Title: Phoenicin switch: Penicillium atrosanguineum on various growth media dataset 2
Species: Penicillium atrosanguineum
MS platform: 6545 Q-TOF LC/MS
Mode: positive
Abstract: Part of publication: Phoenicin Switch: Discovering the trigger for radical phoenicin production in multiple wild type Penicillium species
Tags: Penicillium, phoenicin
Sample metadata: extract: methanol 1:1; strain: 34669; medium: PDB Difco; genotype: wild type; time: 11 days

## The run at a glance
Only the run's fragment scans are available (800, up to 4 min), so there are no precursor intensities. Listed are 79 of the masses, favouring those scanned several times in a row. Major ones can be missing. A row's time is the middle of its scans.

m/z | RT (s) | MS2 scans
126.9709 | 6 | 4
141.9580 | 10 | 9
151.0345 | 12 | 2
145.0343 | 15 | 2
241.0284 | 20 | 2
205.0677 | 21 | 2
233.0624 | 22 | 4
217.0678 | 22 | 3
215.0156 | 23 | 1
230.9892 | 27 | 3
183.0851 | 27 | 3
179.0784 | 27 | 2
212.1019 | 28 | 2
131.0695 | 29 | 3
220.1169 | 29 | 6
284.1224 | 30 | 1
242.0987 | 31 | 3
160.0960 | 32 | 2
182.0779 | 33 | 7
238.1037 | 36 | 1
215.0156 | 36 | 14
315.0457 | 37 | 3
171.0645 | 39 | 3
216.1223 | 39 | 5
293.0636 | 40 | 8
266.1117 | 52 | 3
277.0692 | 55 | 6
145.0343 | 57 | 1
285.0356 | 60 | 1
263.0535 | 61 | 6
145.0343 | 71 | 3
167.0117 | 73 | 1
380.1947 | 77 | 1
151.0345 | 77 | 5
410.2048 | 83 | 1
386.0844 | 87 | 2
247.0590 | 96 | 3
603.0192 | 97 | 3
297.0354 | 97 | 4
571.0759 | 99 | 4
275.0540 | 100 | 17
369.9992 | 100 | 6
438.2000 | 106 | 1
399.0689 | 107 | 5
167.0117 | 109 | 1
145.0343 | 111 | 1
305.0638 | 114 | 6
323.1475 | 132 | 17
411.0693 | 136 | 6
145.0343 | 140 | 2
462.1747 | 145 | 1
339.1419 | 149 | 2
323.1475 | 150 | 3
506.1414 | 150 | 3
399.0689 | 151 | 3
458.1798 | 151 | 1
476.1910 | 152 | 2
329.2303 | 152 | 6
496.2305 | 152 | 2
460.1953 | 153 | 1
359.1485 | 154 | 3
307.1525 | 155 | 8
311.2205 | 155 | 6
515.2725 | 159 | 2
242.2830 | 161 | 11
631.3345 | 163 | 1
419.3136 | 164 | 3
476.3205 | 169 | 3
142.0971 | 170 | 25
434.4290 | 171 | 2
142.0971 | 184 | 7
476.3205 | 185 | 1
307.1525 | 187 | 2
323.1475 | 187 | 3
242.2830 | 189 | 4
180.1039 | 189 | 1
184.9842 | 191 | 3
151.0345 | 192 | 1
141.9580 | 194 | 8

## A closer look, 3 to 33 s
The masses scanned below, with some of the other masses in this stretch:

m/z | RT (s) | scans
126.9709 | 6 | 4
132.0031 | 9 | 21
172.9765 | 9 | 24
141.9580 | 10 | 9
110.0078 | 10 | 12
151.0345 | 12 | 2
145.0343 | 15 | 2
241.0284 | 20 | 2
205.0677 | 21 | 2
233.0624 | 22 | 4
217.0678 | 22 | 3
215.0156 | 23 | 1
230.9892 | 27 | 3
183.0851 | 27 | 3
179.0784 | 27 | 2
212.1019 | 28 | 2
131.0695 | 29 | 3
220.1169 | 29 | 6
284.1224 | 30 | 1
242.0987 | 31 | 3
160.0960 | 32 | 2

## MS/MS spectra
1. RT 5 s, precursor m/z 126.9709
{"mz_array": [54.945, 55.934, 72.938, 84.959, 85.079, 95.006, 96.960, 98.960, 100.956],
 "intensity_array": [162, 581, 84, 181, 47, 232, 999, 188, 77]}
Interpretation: Likely inorganic or metal-containing ion. Confidence 0.80.

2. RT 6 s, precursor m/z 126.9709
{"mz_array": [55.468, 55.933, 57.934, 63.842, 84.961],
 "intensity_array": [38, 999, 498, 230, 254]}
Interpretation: Best ion formula, uncertain: C3H5Cl2O+. A better scan would help confirm this. Some main peaks are unassigned, so the spectrum may be mixed.

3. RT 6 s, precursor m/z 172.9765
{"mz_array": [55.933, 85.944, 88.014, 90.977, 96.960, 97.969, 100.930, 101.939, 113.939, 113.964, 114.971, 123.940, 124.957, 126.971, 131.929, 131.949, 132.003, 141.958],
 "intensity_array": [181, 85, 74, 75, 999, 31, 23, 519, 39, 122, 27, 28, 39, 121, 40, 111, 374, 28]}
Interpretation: Likely inorganic or metal-containing ion. Confidence 0.80.

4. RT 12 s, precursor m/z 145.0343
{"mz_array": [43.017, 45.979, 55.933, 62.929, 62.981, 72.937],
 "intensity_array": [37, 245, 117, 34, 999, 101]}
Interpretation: Likely inorganic or metal-containing ion. Confidence 0.80.

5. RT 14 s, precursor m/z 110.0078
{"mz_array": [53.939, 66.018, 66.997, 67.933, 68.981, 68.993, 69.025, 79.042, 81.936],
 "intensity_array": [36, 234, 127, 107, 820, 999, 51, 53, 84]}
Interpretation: Best ion formula, uncertain: CH4NO5+. Some main peaks are unassigned, so the spectrum may be mixed.

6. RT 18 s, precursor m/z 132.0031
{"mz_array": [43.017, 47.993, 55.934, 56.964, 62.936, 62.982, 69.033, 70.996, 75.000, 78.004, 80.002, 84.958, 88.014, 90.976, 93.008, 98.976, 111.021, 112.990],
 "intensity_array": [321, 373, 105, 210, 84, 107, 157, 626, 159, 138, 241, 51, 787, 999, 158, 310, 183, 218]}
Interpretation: Likely inorganic or metal-containing ion. A better scan would help confirm this. Confidence 0.78.

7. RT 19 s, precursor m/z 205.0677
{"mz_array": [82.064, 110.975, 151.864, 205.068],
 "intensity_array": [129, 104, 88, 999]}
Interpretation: Composition C6H14NaO6+; not identified further. This ion alone may not settle the call.

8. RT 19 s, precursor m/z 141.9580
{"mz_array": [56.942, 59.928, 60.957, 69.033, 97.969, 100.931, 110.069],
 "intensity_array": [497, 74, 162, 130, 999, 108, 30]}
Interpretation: Likely inorganic or metal-containing ion. Confidence 0.80.

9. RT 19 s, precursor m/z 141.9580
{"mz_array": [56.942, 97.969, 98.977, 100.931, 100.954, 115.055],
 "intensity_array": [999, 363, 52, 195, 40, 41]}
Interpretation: Likely inorganic or metal-containing ion. Confidence 0.80.

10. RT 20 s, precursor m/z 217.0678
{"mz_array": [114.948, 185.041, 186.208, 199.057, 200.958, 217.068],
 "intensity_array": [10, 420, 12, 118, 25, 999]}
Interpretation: Best ion formula, uncertain: C13H13OS+. Confidence 0.52.
Peaks: 185.041 C12H9S+ (loss of CH4O); 199.057 C13H11S+ (loss of H2O); 217.068 precursor

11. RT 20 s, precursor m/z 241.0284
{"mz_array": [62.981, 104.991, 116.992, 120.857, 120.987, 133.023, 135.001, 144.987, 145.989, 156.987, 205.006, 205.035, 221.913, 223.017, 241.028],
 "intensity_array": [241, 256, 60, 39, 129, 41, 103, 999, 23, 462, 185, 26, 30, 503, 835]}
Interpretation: Precursor loses H2O to 223.017, 2 H2O to 205.006.

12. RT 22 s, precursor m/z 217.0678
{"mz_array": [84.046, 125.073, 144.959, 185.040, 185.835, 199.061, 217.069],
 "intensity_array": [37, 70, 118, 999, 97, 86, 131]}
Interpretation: C7H14NaO6+; most likely C7H14O6 as [M+Na]+. No structure assigned. A better scan would help confirm this. Confidence 0.92.
Peaks: 185.040 C6H10NaO5+ (loss of CH4O); 217.069 precursor
Candidates for C7H14O6 [M+Na]+, with the chance of each: Methyl beta-galactoside, COC1OC(CO)C(O)C(O)C1O: 5%; methyl alpha-fructofuranoside, COC1(CO)OC(CO)C(O)C1O: 3%; 3-O-Methyl-d-glucose, COC(C(O)C=O)C(O)C(O)CO: 3%; something else: 89%

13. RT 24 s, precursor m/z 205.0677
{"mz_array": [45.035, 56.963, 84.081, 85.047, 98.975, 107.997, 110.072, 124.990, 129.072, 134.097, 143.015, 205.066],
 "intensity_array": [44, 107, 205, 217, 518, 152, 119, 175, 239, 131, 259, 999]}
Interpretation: By mass alone: 84.081 C5H10N+, 45.035 C2H5O+. Possible markers: 84.081 (lysine or pipecolate immonium).

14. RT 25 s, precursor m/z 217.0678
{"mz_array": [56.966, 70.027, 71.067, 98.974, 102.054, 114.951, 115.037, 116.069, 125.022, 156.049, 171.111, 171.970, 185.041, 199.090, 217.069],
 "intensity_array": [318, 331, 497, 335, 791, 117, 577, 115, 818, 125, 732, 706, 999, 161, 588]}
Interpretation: Composition C7H14NaO6+; not identified further. A better scan would help confirm this. Some main peaks are unassigned, so the spectrum may be mixed.

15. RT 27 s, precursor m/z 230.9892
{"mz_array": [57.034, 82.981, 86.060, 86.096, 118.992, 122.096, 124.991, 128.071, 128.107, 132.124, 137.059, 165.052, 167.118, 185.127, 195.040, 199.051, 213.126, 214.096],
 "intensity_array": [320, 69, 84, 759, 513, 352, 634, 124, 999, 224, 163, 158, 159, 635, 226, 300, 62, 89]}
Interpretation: Not annotated.

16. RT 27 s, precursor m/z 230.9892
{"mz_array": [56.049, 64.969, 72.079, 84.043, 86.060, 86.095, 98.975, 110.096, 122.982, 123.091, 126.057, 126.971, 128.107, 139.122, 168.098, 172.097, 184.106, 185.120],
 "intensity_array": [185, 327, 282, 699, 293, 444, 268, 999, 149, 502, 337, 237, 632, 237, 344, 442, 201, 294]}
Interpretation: No confident match or formula.

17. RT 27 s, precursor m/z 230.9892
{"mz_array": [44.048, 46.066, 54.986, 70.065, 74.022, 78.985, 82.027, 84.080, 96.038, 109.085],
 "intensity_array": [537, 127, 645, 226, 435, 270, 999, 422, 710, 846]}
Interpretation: By mass alone: 74.022 C2H4NO2+.

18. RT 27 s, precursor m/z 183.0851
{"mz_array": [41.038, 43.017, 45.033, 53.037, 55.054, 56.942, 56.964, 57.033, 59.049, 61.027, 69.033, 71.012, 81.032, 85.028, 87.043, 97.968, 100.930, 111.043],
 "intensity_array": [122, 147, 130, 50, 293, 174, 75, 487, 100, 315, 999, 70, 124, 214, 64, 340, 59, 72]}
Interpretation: Tentatively Mannitol, OCC(O)C(O)C(O)C(O)CO or a related isomer (C6H14O6, [M+H]+). Confidence 0.62. Likely class: Organooxygen compounds.
Peaks: 41.038 C3H5+; 43.017 C2H3O+; 45.033 C2H5O+; 53.037 C4H5+; 55.054 C4H7+; 57.033 C3H5O+; 59.049 C3H7O+; 61.027 C2H5O2+; 69.033 C4H5O+; 71.012 C3H3O2+; 81.032 C5H5O+; 85.028 C4H5O2+; 87.043 C4H7O2+; 111.043 C6H7O2+

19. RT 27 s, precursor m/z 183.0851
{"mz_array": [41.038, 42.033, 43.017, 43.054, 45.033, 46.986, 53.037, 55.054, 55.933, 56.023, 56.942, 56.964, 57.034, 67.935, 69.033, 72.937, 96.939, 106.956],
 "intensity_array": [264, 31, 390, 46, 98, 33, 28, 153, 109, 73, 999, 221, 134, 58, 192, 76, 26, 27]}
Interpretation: Composition C6H15O6+; not identified further. A better scan would help confirm this. Some main peaks are unassigned, so the spectrum may be mixed.

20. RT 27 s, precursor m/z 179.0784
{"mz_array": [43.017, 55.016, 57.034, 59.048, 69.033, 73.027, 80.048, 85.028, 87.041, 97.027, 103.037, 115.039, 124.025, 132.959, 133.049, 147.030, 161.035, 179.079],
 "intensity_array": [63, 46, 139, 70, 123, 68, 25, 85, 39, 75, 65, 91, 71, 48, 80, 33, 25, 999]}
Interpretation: C7H12N2NaO2+; most likely C7H12N2O2 as [M+Na]+. No structure assigned. This ion alone may not settle the call. Confidence 0.72.
Peaks: 43.017 C2H3O+; 57.034 C3H5O+; 59.048 C3H7O+; 69.033 C4H5O+; 73.027 C3H5O2+; 85.028 C4H5O2+ (loss of C3H7N2Na); 179.079 precursor

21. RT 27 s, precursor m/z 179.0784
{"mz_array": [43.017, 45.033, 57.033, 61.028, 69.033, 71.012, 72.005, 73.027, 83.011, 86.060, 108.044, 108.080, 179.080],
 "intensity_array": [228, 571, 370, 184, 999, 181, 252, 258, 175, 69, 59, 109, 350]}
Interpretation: C7H12N2NaO2+; most likely C7H12N2O2 as [M+Na]+. No structure assigned. This ion alone may not settle the call. Confidence 0.74.
Peaks: 43.017 C2H3O+; 45.033 C2H5O+; 57.033 C3H5O+; 61.028 C2H5O2+; 69.033 C4H5O+; 73.027 C3H5O2+; 86.060 C4H8NO+ (loss of C3H4NNaO); 108.044 C6H6NO+; 179.080 precursor

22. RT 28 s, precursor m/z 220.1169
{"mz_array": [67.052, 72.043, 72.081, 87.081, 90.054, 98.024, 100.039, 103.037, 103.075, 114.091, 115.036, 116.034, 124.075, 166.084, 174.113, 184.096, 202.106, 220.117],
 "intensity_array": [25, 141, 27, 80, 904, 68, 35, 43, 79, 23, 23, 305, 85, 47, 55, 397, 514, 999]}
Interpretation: Neutral formula C9H17NO5 ([M+H]+); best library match pantothenic acid, SMILES C(=O)(O)CCNC(=O)C(O)C(C)(C)CO.
Peaks: 72.043 C3H6NO+; 87.081 C5H11O+; 90.054 C3H8NO2+; 98.024 C4H4NO2+; 100.039 C4H6NO2+; 103.075 C5H11O2+ from *C(O)C(C)(C)CO; 116.034 C4H6NO3+ from *C(=O)NCCC(=O)O; 124.075 C7H10NO+; 174.113 C8H16NO3+ (loss of CH2O2); 184.096 C9H14NO3+ (loss of 2 H2O); 202.106 C9H16NO4+ (loss of H2O); 220.117 precursor

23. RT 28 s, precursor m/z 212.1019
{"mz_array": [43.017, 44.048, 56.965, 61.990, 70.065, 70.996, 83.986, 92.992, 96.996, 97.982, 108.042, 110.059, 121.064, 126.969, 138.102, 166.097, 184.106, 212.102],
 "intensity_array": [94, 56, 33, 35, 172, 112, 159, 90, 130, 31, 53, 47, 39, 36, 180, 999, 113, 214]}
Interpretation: C9H14N3O3+; most likely C9H13N3O3 as [M+H]+. No structure assigned. Confidence 0.86.
Peaks: 43.017 C2H3O+; 44.048 C2H6N+; 70.065 C4H8N+; 110.059 C6H8NO+; 138.102 C7H12N3+ (loss of C2H2O3); 166.097 C8H12N3O+ (loss of CH2O2); 184.106 C8H14N3O2+ (loss of CO); 212.102 precursor

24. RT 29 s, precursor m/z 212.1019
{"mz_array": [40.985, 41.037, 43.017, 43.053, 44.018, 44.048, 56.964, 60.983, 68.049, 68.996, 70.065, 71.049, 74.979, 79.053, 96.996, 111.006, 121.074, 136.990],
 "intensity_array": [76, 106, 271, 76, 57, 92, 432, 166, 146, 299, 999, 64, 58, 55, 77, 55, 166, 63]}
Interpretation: C9H14N3O3+; most likely C9H13N3O3 as [M+H]+. No structure assigned. A better scan would help confirm this. Confidence 0.87.
Peaks: 41.037 C3H5+; 43.017 C2H3O+; 43.053 C3H7+; 44.048 C2H6N+; 68.049 C4H6N+; 68.996 C3HO2+; 70.065 C4H8N+; 71.049 C4H7O+; 79.053 C6H7+; 111.006 C5H3O3+; 121.074 C7H9N2+ (loss of C2H5NO3)

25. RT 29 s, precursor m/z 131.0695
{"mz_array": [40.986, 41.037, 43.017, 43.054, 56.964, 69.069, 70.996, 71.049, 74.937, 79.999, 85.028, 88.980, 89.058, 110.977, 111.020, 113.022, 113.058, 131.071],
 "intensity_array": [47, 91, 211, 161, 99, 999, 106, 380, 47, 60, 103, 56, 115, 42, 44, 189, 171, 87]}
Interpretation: [M+H]+ of C6H10O3. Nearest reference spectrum Mevalolactone, CC1(O)CCOC(=O)C1; the fit is partial, so an isomer is as likely.
Peaks: 41.037 C3H5+ (loss of C3H6O3); 43.017 C2H3O+ (loss of C4H8O2); 43.054 C3H7+ (loss of C3H4O3); 69.069 C5H9+ (loss of CH2O3); 71.049 C4H7O+ (loss of C2H4O2); 85.028 C4H5O2+ (loss of C2H6O); 89.058 C4H9O2+ (loss of C2H2O); 113.058 C6H9O2+ (loss of H2O); 131.071 precursor

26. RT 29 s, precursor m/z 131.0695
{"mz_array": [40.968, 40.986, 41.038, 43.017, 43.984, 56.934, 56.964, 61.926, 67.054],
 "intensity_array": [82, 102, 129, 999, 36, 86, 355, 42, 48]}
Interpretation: [M+H]+ of C6H10O3, probably Mevalolactone, CC1(O)CCOC(=O)C1. A better scan would help confirm this. Confidence 0.71.
Peaks: 41.038 C3H5+ (loss of C3H6O3); 43.017 C2H3O+ (loss of C4H8O2); 67.054 C5H7+ (loss of CH2O2 + H2O)
Candidates for C6H10O3 [M+H]+, with the chance of each: Mevalolactone, CC1(O)CCOC(=O)C1: 71%; 3-oxobutan-2-yl acetate, CC(=O)OC(C)C(C)=O: 6%; 3-Oxohexanoic acid, CCCC(=O)CC(=O)O: 4%; something else: 19%

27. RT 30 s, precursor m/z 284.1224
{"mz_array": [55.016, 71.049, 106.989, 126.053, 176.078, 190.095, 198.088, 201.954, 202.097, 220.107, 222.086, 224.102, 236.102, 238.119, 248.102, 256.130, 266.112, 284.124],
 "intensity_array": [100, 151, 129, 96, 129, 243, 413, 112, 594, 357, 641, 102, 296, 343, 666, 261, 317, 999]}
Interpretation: C12H18N3O5+; most likely C12H17N3O5 as [M+H]+. No structure assigned. Confidence 0.72.
Peaks: 71.049 C4H7O+; 126.053 C6H8NO2+; 190.095 C10H12N3O+ (loss of C2H6O4); 198.088 C8H12N3O3+ (loss of C4H6O2); 202.097 C11H12N3O+; 220.107 C11H14N3O2+ (loss of CH2O2 + H2O); 222.086 C10H12N3O3+ (loss of C2H6O2); 224.102 C10H14N3O3+ (loss of C2H4O2); 236.102 C11H14N3O3+ (loss of CH4O2); 238.119 C11H16N3O3+ (loss of CH2O2); 248.102 C12H14N3O3+ (loss of 2 H2O); 256.130 C11H18N3O4+ (loss of CO); 266.112 C12H16N3O4+ (loss of H2O); 284.124 precursor

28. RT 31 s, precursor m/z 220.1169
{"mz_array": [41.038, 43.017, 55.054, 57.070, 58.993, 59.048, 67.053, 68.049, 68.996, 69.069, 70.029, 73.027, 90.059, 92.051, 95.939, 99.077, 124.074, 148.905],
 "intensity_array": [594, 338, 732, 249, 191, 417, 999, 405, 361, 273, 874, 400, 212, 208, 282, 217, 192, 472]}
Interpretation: [M+H]+ of C9H17NO5, probably pantothenic acid, CC(C)(CO)C(O)C(=O)NCCC(=O)O. Confidence 0.80.
Peaks: 41.038 C3H5+; 43.017 C2H3O+; 55.054 C4H7+; 57.070 C4H9+; 59.048 C3H7O+; 67.053 C5H7+; 68.049 C4H6N+; 68.996 C3HO2+; 69.069 C5H9+; 70.029 C3H4NO+; 73.027 C3H5O2+; 92.051 C6H6N+; 124.074 C7H10NO+
Candidates for C9H17NO5 [M+H]+, with the chance of each: pantothenic acid, CC(C)(CO)C(O)C(=O)NCCC(=O)O: 80%; 3-[(3,5-dihydroxy-3-methylpentanoyl)amino]propanoic acid, CC(O)(CCO)CC(=O)NCCC(=O)O: 3%; something else: 17%

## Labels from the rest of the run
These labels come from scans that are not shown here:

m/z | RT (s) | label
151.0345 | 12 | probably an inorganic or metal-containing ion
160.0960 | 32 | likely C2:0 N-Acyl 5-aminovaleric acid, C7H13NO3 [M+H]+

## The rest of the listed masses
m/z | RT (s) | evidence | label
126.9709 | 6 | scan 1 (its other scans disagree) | probably an inorganic or metal-containing ion
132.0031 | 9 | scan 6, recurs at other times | probably an inorganic or metal-containing ion (perhaps background, or a peak's tail)
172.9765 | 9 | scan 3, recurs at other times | probably an inorganic or metal-containing ion (perhaps background, or a peak's tail)
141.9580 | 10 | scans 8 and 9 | probably an inorganic or metal-containing ion
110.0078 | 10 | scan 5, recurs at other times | tentatively CH4NO5+ (the spectrum may be mixed) (perhaps background, or a peak's tail)
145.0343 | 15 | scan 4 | probably an inorganic or metal-containing ion
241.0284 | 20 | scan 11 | unknown
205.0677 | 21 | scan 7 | probably C6H14NaO6+
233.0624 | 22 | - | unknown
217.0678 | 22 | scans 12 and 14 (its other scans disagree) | probably C7H14O6 [M+Na]+
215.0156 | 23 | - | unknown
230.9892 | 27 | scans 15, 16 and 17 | unknown
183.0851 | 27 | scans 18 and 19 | tentatively Mannitol or an isomer, C6H14O6 [M+H]+
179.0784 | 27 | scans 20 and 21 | probably C7H12N2O2 [M+Na]+
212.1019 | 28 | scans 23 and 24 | probably C9H13N3O3 [M+H]+
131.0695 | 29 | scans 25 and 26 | likely Mevalolactone, C6H10O3 [M+H]+
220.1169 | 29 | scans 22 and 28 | putatively pantothenic acid, C9H17NO5 [M+H]+
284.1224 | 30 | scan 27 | probably C12H17N3O5 [M+H]+
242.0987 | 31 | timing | probably [M+Na]+ of the molecule that gives 220.1169 (putatively pantothenic acid)

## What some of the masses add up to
- At 29 s, 2 masses probably come from one molecule, putatively pantothenic acid (C9H17NO5): 220.1169 [M+H]+ and 242.0987 [M+Na]+.